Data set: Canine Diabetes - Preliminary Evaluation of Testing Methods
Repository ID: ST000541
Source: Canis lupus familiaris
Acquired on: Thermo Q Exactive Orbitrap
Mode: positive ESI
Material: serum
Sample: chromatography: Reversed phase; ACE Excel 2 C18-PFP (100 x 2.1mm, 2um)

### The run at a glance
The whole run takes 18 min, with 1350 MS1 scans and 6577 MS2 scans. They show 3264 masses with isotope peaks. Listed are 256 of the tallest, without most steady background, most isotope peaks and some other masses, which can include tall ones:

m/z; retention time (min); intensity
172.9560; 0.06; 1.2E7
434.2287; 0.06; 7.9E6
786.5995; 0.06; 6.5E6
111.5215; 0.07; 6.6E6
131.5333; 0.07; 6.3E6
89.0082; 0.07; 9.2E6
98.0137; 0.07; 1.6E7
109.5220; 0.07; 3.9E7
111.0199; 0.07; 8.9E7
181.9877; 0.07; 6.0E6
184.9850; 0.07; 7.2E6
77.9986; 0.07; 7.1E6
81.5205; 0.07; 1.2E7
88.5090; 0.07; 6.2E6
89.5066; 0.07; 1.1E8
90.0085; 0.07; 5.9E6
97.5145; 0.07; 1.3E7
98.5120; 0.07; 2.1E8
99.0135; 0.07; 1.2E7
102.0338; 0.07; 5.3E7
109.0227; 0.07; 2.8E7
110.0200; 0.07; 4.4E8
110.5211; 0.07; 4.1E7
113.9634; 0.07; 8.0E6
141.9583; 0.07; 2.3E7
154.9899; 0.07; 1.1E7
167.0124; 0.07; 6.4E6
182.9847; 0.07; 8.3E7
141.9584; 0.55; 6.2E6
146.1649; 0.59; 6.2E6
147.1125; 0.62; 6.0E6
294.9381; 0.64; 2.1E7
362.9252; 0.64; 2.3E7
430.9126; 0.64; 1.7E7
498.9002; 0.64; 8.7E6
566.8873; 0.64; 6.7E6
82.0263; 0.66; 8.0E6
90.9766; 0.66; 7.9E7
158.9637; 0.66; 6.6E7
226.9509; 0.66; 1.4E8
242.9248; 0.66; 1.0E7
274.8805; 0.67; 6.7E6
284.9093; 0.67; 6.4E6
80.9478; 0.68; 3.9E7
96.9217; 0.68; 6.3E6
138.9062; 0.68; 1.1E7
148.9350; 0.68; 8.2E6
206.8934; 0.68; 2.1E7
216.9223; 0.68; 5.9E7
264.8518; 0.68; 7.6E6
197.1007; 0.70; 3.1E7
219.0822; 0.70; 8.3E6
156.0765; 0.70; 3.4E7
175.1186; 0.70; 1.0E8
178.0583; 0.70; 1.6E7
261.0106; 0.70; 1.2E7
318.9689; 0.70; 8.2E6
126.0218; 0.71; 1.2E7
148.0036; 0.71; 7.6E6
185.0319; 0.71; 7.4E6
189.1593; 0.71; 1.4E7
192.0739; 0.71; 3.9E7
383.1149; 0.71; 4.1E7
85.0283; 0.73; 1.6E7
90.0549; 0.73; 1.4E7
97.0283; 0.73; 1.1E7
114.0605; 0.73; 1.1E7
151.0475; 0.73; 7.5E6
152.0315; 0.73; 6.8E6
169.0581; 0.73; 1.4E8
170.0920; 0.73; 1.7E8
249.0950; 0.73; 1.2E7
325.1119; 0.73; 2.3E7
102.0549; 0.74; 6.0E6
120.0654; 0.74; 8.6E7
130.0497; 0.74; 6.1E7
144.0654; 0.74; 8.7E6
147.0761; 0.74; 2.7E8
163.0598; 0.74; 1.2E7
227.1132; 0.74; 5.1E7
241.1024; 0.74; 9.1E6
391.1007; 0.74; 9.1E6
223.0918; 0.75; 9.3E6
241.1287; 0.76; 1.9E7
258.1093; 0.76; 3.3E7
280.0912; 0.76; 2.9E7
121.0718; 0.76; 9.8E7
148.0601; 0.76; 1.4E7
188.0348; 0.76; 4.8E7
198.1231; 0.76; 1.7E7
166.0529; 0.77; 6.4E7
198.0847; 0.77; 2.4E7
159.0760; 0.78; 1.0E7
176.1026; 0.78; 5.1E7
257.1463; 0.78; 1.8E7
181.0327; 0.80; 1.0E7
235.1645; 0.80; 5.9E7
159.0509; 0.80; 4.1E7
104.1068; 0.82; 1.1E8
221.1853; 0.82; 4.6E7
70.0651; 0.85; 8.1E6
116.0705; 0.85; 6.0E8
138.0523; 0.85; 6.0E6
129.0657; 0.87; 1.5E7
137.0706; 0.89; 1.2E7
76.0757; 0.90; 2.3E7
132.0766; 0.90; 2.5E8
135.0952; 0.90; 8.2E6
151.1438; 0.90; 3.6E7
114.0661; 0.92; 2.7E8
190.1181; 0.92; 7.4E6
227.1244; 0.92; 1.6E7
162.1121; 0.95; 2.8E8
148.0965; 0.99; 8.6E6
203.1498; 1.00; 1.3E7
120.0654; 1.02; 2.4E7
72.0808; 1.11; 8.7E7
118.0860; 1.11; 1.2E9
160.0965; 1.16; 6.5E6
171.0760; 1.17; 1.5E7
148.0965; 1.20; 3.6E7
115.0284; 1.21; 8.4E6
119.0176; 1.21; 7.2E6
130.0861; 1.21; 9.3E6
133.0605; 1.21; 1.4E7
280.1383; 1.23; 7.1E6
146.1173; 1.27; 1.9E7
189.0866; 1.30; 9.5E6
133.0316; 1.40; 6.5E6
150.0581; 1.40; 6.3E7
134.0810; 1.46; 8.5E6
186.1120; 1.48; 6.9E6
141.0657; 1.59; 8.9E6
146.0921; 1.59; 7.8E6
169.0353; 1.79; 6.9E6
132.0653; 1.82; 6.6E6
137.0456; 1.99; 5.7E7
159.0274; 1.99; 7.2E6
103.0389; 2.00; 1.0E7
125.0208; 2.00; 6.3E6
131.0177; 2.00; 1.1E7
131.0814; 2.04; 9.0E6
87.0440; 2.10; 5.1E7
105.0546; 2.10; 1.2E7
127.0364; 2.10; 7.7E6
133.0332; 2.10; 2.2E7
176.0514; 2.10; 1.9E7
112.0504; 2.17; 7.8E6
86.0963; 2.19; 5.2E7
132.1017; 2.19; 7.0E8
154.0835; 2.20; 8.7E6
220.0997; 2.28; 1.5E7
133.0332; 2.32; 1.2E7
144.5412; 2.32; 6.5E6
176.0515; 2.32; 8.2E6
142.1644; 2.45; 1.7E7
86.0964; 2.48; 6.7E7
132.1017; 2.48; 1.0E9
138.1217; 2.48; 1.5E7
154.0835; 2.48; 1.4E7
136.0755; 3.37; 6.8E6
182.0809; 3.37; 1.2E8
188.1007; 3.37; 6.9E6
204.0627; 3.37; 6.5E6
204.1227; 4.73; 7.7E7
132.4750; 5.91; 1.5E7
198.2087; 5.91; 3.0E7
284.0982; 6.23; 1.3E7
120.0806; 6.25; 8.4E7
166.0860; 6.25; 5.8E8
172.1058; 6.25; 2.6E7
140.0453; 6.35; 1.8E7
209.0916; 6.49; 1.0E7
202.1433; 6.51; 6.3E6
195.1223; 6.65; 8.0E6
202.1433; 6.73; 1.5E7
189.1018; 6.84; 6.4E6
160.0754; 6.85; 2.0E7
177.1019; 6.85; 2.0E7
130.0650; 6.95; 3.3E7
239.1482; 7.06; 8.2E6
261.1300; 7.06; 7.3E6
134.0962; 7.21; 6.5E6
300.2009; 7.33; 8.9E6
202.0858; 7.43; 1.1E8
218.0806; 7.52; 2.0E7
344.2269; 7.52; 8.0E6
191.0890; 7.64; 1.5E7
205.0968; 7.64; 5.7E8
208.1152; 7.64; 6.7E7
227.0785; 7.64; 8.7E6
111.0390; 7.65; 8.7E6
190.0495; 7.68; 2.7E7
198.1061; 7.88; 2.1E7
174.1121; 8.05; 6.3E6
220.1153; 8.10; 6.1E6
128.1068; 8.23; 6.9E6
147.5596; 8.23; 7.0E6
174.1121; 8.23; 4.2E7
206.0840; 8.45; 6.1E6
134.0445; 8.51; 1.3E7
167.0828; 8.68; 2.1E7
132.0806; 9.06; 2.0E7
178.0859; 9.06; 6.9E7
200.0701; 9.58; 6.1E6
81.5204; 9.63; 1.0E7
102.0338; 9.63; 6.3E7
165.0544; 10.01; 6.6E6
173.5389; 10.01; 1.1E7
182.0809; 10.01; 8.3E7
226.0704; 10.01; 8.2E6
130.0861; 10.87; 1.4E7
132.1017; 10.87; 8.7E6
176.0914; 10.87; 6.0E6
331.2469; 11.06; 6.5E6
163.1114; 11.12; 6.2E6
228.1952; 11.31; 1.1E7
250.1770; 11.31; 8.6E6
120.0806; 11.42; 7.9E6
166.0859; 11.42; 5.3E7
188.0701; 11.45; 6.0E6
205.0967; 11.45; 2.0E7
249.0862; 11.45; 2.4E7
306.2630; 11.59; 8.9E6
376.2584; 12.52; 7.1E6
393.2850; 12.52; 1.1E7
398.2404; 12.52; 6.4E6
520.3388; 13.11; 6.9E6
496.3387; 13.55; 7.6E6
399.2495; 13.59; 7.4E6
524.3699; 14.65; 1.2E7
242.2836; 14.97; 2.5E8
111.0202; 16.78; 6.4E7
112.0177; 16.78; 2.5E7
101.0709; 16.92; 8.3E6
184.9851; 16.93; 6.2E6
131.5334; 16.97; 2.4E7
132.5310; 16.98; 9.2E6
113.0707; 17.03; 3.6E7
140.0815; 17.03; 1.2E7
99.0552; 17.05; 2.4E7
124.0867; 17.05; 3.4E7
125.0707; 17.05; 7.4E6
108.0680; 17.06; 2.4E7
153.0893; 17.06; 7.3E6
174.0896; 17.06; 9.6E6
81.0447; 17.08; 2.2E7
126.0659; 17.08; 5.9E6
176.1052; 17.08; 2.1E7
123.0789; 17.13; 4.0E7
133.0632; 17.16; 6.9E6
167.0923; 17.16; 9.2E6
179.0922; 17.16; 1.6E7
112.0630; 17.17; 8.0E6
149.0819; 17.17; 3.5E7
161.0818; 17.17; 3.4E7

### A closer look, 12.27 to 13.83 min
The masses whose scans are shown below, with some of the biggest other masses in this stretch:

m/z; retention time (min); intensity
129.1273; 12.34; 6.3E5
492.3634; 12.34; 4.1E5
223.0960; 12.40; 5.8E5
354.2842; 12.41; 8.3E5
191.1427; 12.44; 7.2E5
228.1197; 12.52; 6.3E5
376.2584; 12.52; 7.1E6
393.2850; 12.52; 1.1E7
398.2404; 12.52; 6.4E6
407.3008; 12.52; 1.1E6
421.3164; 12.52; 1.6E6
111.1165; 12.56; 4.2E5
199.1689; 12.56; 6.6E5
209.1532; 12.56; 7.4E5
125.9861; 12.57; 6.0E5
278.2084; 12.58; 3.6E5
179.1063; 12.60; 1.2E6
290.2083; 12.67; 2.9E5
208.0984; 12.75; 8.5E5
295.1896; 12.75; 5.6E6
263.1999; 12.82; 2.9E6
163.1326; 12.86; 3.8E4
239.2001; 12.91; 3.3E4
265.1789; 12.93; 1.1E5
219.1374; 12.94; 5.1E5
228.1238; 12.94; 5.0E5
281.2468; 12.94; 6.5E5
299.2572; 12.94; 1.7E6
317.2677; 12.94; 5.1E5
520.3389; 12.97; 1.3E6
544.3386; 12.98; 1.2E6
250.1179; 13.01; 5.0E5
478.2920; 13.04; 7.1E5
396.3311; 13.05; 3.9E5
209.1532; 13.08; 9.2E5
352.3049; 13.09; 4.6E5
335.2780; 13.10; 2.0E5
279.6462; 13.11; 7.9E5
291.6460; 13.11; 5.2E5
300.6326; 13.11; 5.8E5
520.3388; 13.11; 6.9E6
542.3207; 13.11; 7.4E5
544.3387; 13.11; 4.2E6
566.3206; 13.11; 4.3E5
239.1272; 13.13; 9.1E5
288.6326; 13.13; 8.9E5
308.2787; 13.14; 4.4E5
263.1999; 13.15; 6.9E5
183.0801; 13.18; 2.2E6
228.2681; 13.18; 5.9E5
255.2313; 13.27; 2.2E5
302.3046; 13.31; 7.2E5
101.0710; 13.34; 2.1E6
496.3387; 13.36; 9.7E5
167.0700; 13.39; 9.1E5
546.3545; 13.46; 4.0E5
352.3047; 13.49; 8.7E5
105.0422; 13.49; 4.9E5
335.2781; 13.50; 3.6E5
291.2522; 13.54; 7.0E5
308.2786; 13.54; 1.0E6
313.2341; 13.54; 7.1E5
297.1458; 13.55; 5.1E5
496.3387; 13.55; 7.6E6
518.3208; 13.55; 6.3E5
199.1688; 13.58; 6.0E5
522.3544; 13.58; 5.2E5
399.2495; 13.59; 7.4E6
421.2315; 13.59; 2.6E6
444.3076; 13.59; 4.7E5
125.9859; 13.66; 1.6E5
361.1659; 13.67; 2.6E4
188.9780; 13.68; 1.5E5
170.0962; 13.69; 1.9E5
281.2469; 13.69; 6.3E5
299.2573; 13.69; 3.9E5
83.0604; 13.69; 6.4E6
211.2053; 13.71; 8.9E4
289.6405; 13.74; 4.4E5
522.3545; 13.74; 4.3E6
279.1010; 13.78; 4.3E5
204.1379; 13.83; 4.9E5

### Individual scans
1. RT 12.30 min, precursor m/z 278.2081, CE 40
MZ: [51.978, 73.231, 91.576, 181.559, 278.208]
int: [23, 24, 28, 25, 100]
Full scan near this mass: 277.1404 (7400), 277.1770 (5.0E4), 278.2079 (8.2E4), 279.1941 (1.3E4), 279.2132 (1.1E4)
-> The ion is C15H29NNaO2+. Another ion of the same compound would help confirm this.

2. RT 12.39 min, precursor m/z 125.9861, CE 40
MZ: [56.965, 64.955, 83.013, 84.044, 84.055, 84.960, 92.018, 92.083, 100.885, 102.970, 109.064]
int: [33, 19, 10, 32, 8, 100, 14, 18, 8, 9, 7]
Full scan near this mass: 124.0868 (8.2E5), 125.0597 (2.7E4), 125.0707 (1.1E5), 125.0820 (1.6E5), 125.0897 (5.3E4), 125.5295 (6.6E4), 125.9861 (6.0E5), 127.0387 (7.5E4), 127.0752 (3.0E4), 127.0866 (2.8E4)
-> Reads as inorganic or metal-containing ion. Estimated probability 0.80.

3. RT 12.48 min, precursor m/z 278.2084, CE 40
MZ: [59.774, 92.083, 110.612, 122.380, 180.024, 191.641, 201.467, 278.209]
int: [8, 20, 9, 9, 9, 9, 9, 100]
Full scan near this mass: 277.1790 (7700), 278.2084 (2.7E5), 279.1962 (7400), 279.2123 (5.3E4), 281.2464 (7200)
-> The ion is C15H29NNaO2+. Another ion of the same compound would help confirm this.

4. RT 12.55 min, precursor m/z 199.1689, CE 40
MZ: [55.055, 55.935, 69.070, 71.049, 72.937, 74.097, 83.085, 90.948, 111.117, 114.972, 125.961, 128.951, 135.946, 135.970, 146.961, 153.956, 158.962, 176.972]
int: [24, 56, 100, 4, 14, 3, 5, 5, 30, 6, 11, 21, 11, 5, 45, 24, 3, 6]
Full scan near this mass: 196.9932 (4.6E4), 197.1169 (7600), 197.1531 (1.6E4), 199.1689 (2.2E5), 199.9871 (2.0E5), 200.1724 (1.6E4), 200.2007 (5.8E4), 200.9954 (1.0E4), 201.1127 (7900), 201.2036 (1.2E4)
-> The ion is C12H23O2+. Much of the strong signal is not assigned to this ion.

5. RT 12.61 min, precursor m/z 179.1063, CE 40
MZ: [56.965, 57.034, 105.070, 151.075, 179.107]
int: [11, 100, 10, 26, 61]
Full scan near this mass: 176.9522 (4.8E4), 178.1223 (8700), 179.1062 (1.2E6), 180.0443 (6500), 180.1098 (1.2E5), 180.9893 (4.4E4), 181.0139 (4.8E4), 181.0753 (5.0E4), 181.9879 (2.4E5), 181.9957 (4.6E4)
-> Likely formula C11H14O2 ([M+H]+, ion C11H15O2+). Estimated probability 0.95.
Candidates for C11H14O2 [M+H]+, with the chance of each: 19% 1-(4-ethoxyphenyl)propan-1-one, CCOc1ccc(C(=O)CC)cc1; 5% 5-phenylvaleric acid, O=C(O)CCCCc1ccccc1; 76% something else
Assigned peaks: 57.034 = C3H5O+; 105.070 = C8H9+ loss of C3H6O2; 151.075 = C9H11O2+ loss of C2H4; 179.107 = precursor

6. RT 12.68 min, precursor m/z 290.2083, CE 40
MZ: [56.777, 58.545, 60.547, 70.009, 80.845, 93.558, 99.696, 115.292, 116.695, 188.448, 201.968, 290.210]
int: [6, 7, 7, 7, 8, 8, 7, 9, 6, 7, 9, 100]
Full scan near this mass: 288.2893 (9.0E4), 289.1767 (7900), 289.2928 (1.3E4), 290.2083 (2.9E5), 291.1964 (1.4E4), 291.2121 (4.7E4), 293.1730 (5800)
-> The ion is C16H29NNaO2+. Another ion of the same compound would help confirm this.

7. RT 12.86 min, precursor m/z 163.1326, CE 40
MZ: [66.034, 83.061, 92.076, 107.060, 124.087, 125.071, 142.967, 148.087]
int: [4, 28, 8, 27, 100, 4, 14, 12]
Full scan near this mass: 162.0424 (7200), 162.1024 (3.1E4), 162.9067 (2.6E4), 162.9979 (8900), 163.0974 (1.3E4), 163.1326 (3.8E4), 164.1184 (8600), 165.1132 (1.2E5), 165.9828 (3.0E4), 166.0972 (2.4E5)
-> Unknown. The spectrum may be mixed.

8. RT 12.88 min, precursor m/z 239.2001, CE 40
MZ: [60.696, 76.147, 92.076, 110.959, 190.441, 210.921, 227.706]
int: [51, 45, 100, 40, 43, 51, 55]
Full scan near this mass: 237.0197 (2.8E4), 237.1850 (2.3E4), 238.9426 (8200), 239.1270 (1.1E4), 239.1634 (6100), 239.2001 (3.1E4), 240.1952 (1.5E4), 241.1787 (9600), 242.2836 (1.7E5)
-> Best ion formula, uncertain: C15H27O2+. Much of the strong signal is not assigned to this ion.

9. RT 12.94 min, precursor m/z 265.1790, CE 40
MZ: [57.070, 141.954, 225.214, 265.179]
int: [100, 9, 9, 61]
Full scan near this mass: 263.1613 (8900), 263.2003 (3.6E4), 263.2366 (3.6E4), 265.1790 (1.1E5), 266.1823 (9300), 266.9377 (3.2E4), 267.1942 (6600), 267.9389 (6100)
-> Best ion formula, uncertain: C16H25O3+. Estimated probability 0.69.
Candidates for C16H24O3 [M+H]+, with the chance of each: 12% Methyl 3,5-di-tert-butyl-4-hydroxybenzoate, COC(=O)c1cc(C(C)(C)C)c(O)c(C(C)(C)C)c1; 88% something else
Assigned peaks: 57.070 = C4H9+; 265.179 = precursor

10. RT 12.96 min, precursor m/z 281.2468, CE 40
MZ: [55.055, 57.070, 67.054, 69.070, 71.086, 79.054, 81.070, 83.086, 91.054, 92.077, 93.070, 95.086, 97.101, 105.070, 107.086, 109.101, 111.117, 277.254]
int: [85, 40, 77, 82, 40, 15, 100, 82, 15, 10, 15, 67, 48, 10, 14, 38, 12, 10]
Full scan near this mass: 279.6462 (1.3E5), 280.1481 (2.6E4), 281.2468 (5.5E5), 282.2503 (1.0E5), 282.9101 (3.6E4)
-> The ion is C18H33O2+. Estimated probability 1.00. Likely class: Fatty Acyls.
Assigned peaks: 55.055 = C4H7+; 57.070 = C4H9+; 67.054 = C5H7+; 69.070 = C5H9+; 71.086 = C5H11+; 79.054 = C6H7+; 81.070 = C6H9+; 83.086 = C6H11+; 91.054 = C7H7+; 93.070 = C7H9+; 95.086 = C7H11+; 97.101 = C7H13+; 105.070 = C8H9+; 107.086 = C8H11+; 109.101 = C8H13+; 111.117 = C8H15+

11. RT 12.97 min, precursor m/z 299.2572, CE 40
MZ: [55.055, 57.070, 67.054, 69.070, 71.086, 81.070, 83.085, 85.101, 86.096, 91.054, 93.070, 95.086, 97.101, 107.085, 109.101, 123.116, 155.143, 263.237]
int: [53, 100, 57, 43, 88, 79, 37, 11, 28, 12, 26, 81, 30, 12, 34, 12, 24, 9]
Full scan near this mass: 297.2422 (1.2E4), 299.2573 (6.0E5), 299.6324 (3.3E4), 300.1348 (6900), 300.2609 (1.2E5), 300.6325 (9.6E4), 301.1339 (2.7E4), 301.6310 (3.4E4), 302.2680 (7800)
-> Putatively 9,10-Dihydroxystearic acid (C18H36O4, [M+H-H2O]+): C(O)(CCCCCCCC)C(O)CCCCCCCC(=O)O Lipid shorthand: FA 18:0;O2. Chain, branch and double-bond positions are not determined. Class: Lipids and lipid-like molecules / Fatty Acyls.
Assigned peaks: 55.055 = C4H7+; 57.070 = C4H9+; 67.054 = C5H7+; 69.070 = C5H9+; 71.086 = C5H11+; 81.070 = C6H9+; 83.085 = C6H11+; 85.101 = C6H13+; 95.086 = C7H11+; 97.101 = C7H13+; 109.101 = C8H13+; 123.116 = C9H15+; 155.143 = C10H19O+; 263.237 = C18H31O+ loss of 2 H2O

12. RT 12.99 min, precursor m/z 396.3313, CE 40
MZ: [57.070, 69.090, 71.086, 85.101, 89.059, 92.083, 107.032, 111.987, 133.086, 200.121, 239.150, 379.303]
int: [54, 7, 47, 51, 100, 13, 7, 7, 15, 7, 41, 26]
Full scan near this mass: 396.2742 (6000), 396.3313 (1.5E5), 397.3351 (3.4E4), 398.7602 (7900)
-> Likely formula C20H42O6 ([M+NH4]+, ion C20H46NO6+). Estimated probability 0.95. Likely class: Organooxygen compounds.
Candidates for C20H42O6 [M+NH4]+, with the chance of each: 52% 2-[2-[2-[2-(2-decoxyethoxy)ethoxy]ethoxy]ethoxy]ethanol, CCCCCCCCCCOCCOCCOCCOCCOCCO; 6% CCCCC(C)CCCCOCCOCCOCCOCCOCCO; 5% CCCCCCC(C)CCOCCOCCOCCOCCOCCO; 4% CC(C)CCCCCCCOCCOCCOCCOCCOCCO; 4% CCCCCC(C)CCCOCCOCCOCCOCCOCCO; 29% something else
Assigned peaks: 57.070 = C4H9+; 71.086 = C5H11+; 85.101 = C6H13+; 89.059 = C4H9O2+; 133.086 = C6H13O3+

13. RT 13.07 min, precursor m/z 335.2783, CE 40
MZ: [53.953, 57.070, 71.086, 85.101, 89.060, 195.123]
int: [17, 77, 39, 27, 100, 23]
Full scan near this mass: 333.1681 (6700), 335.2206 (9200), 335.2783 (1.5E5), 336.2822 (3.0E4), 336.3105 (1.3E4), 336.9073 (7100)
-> The ion is C18H39O5+. Estimated probability 1.00. Likely class: Organooxygen compounds. Possibly formed in the source.
Assigned peaks: 57.070 = C4H9+; 71.086 = C5H11+; 85.101 = C6H13+; 195.123 = C8H19O5+

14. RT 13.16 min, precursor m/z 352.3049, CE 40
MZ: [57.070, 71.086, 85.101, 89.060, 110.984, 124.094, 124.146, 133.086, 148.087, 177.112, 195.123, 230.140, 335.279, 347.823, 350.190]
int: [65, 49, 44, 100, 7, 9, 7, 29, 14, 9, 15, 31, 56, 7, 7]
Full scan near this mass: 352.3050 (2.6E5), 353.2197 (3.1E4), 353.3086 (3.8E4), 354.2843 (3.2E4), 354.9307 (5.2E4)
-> Likely formula C18H38O5 ([M+NH4]+, ion C18H42NO5+). Estimated probability 0.94. Likely class: Organooxygen compounds.
Candidates for C18H38O5 [M+NH4]+, with the chance of each: 49% 2-[2-[2-(2-decoxyethoxy)ethoxy]ethoxy]ethanol, CCCCCCCCCCOCCOCCOCCOCCO; 6% 2-[2-[2-[2-(8-methylnonoxy)ethoxy]ethoxy]ethoxy]ethanol, CC(C)CCCCCCCOCCOCCOCCOCCO; 5% 2-[2-[2-[2-(4-methylnonoxy)ethoxy]ethoxy]ethoxy]ethanol, CCCCCC(C)CCCOCCOCCOCCOCCO; 5% 2-[2-[2-[2-(3-methylnonoxy)ethoxy]ethoxy]ethoxy]ethanol, CCCCCCC(C)CCOCCOCCOCCOCCO; 3% 2-[2-[2-[2-(5-methylnonoxy)ethoxy]ethoxy]ethoxy]ethanol, CCCCC(C)CCCCOCCOCCOCCOCCO; 32% something else
Assigned peaks: 57.070 = C4H9+; 71.086 = C5H11+; 85.101 = C6H13+; 195.123 = C8H19O5+; 335.279 = C18H39O5+ loss of NH3

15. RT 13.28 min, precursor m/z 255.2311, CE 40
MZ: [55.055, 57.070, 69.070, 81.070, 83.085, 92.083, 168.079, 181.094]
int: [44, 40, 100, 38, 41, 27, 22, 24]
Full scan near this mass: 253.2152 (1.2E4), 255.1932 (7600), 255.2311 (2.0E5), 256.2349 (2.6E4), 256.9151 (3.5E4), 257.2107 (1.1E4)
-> The ion is C16H31O2+. Estimated probability 1.00.
Assigned peaks: 55.055 = C4H7+; 57.070 = C4H9+; 69.070 = C5H9+; 81.070 = C6H9+; 83.085 = C6H11+

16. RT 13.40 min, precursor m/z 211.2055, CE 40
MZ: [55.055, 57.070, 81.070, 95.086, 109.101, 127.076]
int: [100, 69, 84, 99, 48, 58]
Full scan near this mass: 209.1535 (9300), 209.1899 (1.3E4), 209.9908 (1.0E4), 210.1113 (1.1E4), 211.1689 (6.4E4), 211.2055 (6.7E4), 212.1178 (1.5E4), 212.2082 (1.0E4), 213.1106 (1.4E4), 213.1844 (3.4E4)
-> The ion is C14H27O+. Estimated probability 0.99.
Assigned peaks: 55.055 = C4H7+; 57.070 = C4H9+; 81.070 = C6H9+; 95.086 = C7H11+; 109.101 = C8H13+

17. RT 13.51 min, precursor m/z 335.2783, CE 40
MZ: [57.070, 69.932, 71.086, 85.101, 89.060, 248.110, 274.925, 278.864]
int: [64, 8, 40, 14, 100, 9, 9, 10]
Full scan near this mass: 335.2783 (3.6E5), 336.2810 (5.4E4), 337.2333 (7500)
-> Likely formula C18H38O5 ([M+H]+, ion C18H39O5+). Estimated probability 0.97. Likely class: Organooxygen compounds.
Candidates for C18H38O5 [M+H]+, with the chance of each: 46% 2-[2-[2-(2-decoxyethoxy)ethoxy]ethoxy]ethanol, CCCCCCCCCCOCCOCCOCCOCCO; 6% 2-[2-[2-[2-(3-methylnonoxy)ethoxy]ethoxy]ethoxy]ethanol, CCCCCCC(C)CCOCCOCCOCCOCCO; 48% something else
Assigned peaks: 57.070 = C4H9+; 71.086 = C5H11+; 85.101 = C6H13+

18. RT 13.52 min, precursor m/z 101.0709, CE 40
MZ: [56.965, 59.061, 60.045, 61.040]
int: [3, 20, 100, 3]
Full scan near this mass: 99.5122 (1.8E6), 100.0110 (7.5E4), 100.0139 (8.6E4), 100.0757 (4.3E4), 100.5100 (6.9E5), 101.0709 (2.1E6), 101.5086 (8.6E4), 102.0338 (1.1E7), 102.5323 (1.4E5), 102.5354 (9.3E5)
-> Best ion formula, uncertain: C4H9N2O+. Estimated probability 0.88.
Assigned peaks: 59.061 = C2H7N2+ loss of C2H2O; 60.045 = C2H6NO+ loss of C2H3N

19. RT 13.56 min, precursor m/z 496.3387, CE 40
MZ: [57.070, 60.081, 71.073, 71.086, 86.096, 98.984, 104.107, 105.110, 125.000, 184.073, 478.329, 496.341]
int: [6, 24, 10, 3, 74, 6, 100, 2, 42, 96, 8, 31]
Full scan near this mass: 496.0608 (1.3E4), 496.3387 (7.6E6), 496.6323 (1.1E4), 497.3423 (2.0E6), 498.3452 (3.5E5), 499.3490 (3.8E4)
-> LPC 16:0, C24H50NO7P, [M+H]+; lysophosphatidylcholine by its class-specific fragments.
Assigned peaks: 57.070 = C4H9+; 60.081 = C3H10N+; 86.096 = C5H12N+; 98.984 = H4O4P+; 104.107 = C5H14NO+; 125.000 = C2H6O4P+; 184.073 = C5H15NO4P+; 478.329 = C24H49NO6P+ loss of H2O; 496.341 = precursor

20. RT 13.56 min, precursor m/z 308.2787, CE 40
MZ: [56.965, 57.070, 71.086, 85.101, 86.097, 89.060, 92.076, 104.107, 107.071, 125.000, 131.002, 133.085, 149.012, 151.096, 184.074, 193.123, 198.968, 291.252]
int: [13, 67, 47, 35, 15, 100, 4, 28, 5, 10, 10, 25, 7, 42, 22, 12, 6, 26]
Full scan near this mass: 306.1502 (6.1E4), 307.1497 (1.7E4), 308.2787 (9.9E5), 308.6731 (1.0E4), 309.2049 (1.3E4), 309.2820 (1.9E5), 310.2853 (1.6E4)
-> The ion is C16H38NO4+. Estimated probability 1.00. Likely class: Organooxygen compounds.
Assigned peaks: 57.070 = C4H9+; 71.086 = C5H11+; 85.101 = C6H13+; 107.071 = C4H11O3+; 151.096 = C6H15O4+; 291.252 = C16H35O4+ loss of NH3

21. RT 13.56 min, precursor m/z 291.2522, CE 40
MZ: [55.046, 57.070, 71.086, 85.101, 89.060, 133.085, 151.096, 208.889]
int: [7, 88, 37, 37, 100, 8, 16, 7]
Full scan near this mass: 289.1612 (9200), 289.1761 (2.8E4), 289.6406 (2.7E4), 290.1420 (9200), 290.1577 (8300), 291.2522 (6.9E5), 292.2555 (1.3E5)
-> Appears at about the same time as scan 20, and together they fit one molecule, C16H34O4, as [M+NH4]+ there and [M+H]+ here. So this ion is probably C16H35O4+.
Assigned peaks: 57.070 = C4H9+; 71.086 = C5H11+; 85.101 = C6H13+; 151.096 = C6H15O4+

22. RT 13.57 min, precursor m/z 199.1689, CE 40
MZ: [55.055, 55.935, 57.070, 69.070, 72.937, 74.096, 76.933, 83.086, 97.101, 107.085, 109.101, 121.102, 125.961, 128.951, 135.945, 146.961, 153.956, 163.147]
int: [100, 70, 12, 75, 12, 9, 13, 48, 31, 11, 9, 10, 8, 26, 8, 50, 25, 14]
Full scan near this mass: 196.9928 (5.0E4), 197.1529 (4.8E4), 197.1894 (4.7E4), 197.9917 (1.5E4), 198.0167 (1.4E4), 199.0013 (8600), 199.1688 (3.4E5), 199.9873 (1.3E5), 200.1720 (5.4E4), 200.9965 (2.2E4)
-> The ion is C12H23O2+. Estimated probability 0.99.
Candidates for C12H22O2 [M+H]+, with the chance of each: 21% Citronellyl acetate, CC(=O)OCCC(C)CCC=C(C)C; 12% 3Z-Decenyl acetate, CCCCCCC=CCCOC(C)=O; 3% Citronellyloxyacetaldehyde, CC(C)=CCCC(C)CCOCC=O; 64% something else
Assigned peaks: 55.055 = C4H7+; 57.070 = C4H9+; 69.070 = C5H9+; 83.086 = C6H11+; 97.101 = C7H13+; 107.085 = C8H11+; 109.101 = C8H13+ loss of C4H10O2; 121.102 = C9H13+; 163.147 = C12H19+ loss of 2 H2O

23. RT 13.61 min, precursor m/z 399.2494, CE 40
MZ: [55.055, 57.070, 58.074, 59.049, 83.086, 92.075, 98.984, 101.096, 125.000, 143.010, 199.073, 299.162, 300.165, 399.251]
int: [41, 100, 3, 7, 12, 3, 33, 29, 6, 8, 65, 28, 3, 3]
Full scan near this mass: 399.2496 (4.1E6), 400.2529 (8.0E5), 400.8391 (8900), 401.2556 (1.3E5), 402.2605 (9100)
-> Tri(butoxyethyl)phosphate, CCCCOCCOP(=O)(OCCOCCCC)OCCOCCCC; C18H39O7P, [M+H]+. No standard was run. Estimated probability 0.97. Likely class: Organic phosphoric acids and derivatives.
Candidates for C18H39O7P [M+H]+, with the chance of each: 97% Tri(butoxyethyl)phosphate, CCCCOCCOP(=O)(OCCOCCCC)OCCOCCCC; 3% something else
Assigned peaks: 55.055 = C4H7+; 57.070 = C4H9+ from *CCCC; 59.049 = C3H7O+; 83.086 = C6H11+; 98.984 = H4O4P+; 101.096 = C6H13O+ from *CCOCCCC; 125.000 = C2H6O4P+; 143.010 = C2H8O5P+; 199.073 = C6H16O5P+; 299.162 = C12H28O6P+ from *OP(=O)(OCCOCCCC)OCCOCCCC; 399.251 = precursor

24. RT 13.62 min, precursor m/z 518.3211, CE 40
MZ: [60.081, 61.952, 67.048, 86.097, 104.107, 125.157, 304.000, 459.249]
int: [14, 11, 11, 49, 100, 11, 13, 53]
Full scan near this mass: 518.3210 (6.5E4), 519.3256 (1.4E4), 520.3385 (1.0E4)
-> Appears at about the same time as scan 19, and together they fit one molecule, C24H50NO7P, as [M+H]+ there and [M+Na]+ here. A weak lead: LPC 16:0, C24H50NO7P, [M+Na]+. Estimated probability 0.70.
Assigned peaks: 60.081 = C3H10N+; 86.097 = C5H12N+; 104.107 = C5H14NO+; 459.249 = C21H41NaO7P+ loss of C3H9N

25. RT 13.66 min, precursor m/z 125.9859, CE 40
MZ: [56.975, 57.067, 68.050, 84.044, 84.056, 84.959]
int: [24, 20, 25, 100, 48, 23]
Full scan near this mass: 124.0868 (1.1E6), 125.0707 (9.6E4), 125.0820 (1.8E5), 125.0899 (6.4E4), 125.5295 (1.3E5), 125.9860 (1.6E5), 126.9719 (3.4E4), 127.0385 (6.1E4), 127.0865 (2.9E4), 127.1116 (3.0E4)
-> No confident match or formula. The spectrum may be mixed.

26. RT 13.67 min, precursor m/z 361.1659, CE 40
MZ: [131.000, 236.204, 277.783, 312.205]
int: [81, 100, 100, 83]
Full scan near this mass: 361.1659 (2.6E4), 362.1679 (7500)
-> The ion is C24H22N2Na+. Another ion of the same compound would help confirm this. Much of the strong signal is not assigned to this ion.

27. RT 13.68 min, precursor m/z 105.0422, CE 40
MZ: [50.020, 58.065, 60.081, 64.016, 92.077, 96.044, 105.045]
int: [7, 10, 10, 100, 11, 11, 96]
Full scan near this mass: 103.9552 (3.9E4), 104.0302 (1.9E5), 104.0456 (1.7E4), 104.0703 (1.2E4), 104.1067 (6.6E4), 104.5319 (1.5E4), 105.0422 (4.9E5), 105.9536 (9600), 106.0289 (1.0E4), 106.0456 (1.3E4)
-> Not annotated.

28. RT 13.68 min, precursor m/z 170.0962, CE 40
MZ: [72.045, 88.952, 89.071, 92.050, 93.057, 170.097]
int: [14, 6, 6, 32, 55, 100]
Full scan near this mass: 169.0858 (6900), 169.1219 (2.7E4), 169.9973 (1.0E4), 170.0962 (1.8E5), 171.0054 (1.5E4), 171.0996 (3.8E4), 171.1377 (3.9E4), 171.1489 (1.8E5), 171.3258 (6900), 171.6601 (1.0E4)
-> The ion is C12H12N+. Estimated probability 1.00. Likely class: Benzene and substituted derivatives.
Assigned peaks: 92.050 = C6H6N+ loss of C6H6; 93.057 = C6H7N+•; 170.097 = precursor

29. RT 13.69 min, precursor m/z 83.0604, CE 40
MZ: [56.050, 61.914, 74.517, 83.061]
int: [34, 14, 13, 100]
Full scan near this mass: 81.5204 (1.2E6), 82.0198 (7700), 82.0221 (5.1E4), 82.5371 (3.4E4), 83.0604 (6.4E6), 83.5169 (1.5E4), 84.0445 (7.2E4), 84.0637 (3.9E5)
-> The ion is C4H7N2+. This scan alone may not settle the call. Estimated probability 0.98.
Candidates for C4H6N2 [M+H]+, with the chance of each: 19% Fomepizole, Cc1cn[nH]c1; 4% 1-Methylimidazole, Cn1ccnc1; 77% something else
Assigned peaks: 56.050 = C3H6N+ loss of HCN; 83.061 = precursor

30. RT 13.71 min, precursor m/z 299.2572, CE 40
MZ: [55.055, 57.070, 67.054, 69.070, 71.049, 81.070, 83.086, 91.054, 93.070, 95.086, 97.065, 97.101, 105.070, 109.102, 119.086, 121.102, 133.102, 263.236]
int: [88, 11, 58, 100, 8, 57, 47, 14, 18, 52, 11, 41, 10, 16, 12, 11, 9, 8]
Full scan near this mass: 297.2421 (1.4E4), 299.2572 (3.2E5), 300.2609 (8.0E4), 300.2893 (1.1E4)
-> The ion is C18H35O3+. Estimated probability 1.00.
Assigned peaks: 55.055 = C4H7+; 57.070 = C4H9+; 67.054 = C5H7+; 69.070 = C5H9+; 71.049 = C4H7O+; 81.070 = C6H9+; 83.086 = C6H11+; 91.054 = C7H7+; 93.070 = C7H9+; 95.086 = C7H11+; 97.065 = C6H9O+; 97.101 = C7H13+; 105.070 = C8H9+; 109.102 = C8H13+; 119.086 = C9H11+; 121.102 = C9H13+; 133.102 = C10H13+; 263.236 = C18H31O+ loss of 2 H2O

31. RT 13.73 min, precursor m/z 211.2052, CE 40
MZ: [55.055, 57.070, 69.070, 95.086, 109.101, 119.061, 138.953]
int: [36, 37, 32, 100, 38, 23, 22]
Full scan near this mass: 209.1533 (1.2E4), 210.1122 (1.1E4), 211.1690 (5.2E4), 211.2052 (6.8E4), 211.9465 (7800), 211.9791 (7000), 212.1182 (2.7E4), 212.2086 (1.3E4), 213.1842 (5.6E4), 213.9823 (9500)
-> The ion is C14H27O+. Estimated probability 0.96.
Assigned peaks: 55.055 = C4H7+; 57.070 = C4H9+; 69.070 = C5H9+; 95.086 = C7H11+; 109.101 = C8H13+

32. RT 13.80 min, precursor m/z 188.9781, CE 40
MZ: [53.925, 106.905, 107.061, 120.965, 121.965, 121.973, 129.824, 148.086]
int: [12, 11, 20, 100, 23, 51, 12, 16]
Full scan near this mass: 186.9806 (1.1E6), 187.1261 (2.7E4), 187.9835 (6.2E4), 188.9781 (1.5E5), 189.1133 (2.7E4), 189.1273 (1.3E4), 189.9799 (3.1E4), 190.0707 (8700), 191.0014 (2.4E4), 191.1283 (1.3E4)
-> Reads as inorganic or metal-containing ion. Estimated probability 0.80.

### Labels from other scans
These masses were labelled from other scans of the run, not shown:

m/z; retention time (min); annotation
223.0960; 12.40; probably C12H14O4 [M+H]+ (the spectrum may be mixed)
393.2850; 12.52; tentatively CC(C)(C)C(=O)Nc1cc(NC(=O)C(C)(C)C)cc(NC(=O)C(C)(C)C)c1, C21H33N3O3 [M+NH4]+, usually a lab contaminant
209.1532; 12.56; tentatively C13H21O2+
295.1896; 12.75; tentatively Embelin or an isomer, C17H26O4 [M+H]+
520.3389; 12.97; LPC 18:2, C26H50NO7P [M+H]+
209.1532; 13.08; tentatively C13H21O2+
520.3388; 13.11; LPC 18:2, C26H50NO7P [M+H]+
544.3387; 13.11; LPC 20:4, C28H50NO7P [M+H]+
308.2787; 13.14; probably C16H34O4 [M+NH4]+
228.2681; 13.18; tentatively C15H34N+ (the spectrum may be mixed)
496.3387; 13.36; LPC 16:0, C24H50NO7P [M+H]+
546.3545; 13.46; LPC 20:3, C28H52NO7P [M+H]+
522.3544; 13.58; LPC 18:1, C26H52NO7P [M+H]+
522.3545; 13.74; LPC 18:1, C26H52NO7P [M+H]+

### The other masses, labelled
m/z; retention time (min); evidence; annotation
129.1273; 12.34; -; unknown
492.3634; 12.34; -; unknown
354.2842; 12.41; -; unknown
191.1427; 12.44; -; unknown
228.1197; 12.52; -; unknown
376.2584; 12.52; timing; probably [M+H]+ of the molecule that gives 393.2850 (C21H33N3O3), usually a lab contaminant
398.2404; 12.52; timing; probably [M+Na]+ of the molecule that gives 393.2850 (C21H33N3O3), usually a lab contaminant
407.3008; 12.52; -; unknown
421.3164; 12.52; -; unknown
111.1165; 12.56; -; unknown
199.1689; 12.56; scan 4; probably C12H23O2+ (the spectrum may be mixed)
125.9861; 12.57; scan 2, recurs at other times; probably an inorganic or metal-containing ion (perhaps background, or a peak's tail)
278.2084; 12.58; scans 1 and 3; probably C15H29NNaO2+
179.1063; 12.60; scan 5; probably C11H14O2 [M+H]+
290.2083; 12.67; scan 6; probably C16H29NNaO2+
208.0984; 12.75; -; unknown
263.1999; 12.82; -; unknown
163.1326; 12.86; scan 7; unknown
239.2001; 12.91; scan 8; tentatively C15H27O2+ (the spectrum may be mixed)
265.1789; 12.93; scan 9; tentatively C16H25O3+
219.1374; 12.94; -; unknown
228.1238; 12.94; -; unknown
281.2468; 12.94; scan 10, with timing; probably [M+H-2H2O]+ of the molecule that gives 299.2572 (putatively 9,10-Dihydroxystearic acid or an isomer)
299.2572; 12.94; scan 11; putatively 9,10-Dihydroxystearic acid or an isomer, C18H36O4 [M+H-H2O]+
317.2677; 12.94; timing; probably [M+H]+ of the molecule that gives 299.2572 (putatively 9,10-Dihydroxystearic acid or an isomer)
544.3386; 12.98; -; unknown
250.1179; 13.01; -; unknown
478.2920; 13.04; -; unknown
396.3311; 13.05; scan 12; probably C20H42O6 [M+NH4]+
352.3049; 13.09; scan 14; probably C18H38O5 [M+NH4]+
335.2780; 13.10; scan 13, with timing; probably [M+H]+ of the molecule that gives 352.3049 (C18H38O5)
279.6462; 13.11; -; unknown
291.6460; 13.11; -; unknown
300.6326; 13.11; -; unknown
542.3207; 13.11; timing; probably [M+Na]+ of the molecule that gives 520.3388 (LPC 18:2)
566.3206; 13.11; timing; probably [M+Na]+ of the molecule that gives 544.3387 (LPC 20:4)
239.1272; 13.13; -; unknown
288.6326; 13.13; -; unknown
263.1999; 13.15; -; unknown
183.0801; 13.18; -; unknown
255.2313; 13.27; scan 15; C16H31O2+
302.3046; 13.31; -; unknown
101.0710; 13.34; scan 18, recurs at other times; tentatively C4H9N2O+ (perhaps background, or a peak's tail)
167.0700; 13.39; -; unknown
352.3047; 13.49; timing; probably [M+NH4]+ of the molecule that gives 335.2781 (C18H38O5)
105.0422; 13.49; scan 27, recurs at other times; unknown (perhaps background, or a peak's tail)
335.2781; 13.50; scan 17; probably C18H38O5 [M+H]+
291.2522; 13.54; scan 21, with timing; probably [M+H]+ of the molecule that gives 308.2786 (C16H34O4)
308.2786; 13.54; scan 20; C16H38NO4+, which with 291.2522 and 313.2341 fits [M+NH4]+ of C16H34O4
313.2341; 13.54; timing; probably [M+Na]+ of the molecule that gives 308.2786 (C16H34O4)
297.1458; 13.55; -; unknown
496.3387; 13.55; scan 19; LPC 16:0, C24H50NO7P [M+H]+
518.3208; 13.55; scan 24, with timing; probably [M+Na]+ of the molecule that gives 496.3387 (LPC 16:0)
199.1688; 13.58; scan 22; C12H23O2+
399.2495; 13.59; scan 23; Tri(butoxyethyl)phosphate, C18H39O7P [M+H]+, usually a lab contaminant
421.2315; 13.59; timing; probably [M+Na]+ of the molecule that gives 399.2495 (Tri(butoxyethyl)phosphate), usually a lab contaminant
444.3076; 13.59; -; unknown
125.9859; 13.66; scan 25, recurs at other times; unknown (perhaps background, or a peak's tail)
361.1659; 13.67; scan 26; probably C24H22N2Na+ (the spectrum may be mixed)
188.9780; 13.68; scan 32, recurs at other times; probably an inorganic or metal-containing ion (perhaps background, or a peak's tail)
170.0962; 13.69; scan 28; C12H12N+
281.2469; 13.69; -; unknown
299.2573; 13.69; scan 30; C18H35O3+
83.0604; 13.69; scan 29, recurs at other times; probably C4H7N2+ (perhaps background, or a peak's tail)
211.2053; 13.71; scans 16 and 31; C14H27O+
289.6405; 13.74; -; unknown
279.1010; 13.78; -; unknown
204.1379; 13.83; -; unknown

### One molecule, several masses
- At 12.52 min, 3 masses probably come from one molecule, tentatively CC(C)(C)C(=O)Nc1cc(NC(=O)C(C)(C)C)cc(NC(=O)C(C)(C)C)c1 (C21H33N3O3), usually a lab contaminant: 393.2850 [M+NH4]+, 376.2584 [M+H]+ and 398.2404 [M+Na]+.
- At 12.94 min, 3 masses probably come from one molecule, putatively 9,10-Dihydroxystearic acid or an isomer (C18H36O4): 299.2572 [M+H-H2O]+, 317.2677 [M+H]+ and 281.2468 [M+H-2H2O]+.
- At 13.09 min, 2 masses probably come from one molecule, C18H38O5: 352.3049 [M+NH4]+ and 335.2780 [M+H]+.
- At 13.11 min, 2 masses probably come from one molecule, LPC 18:2 (C26H50NO7P): 520.3388 [M+H]+ and 542.3207 [M+Na]+.
- At 13.11 min, 2 masses probably come from one molecule, LPC 20:4 (C28H50NO7P): 544.3387 [M+H]+ and 566.3206 [M+Na]+.
- At 13.50 min, 2 masses probably come from one molecule, C18H38O5: 335.2781 [M+H]+ and 352.3047 [M+NH4]+.
- At 13.54 min, 3 masses probably come from one molecule, C16H34O4: 308.2786 [M+NH4]+, 291.2522 [M+H]+ and 313.2341 [M+Na]+.
- At 13.55 min, 2 masses probably come from one molecule, LPC 16:0 (C24H50NO7P): 496.3387 [M+H]+ and 518.3208 [M+Na]+.
- At 13.59 min, 2 masses probably come from one molecule, Tri(butoxyethyl)phosphate (C18H39O7P), usually a lab contaminant: 399.2495 [M+H]+ and 421.2315 [M+Na]+.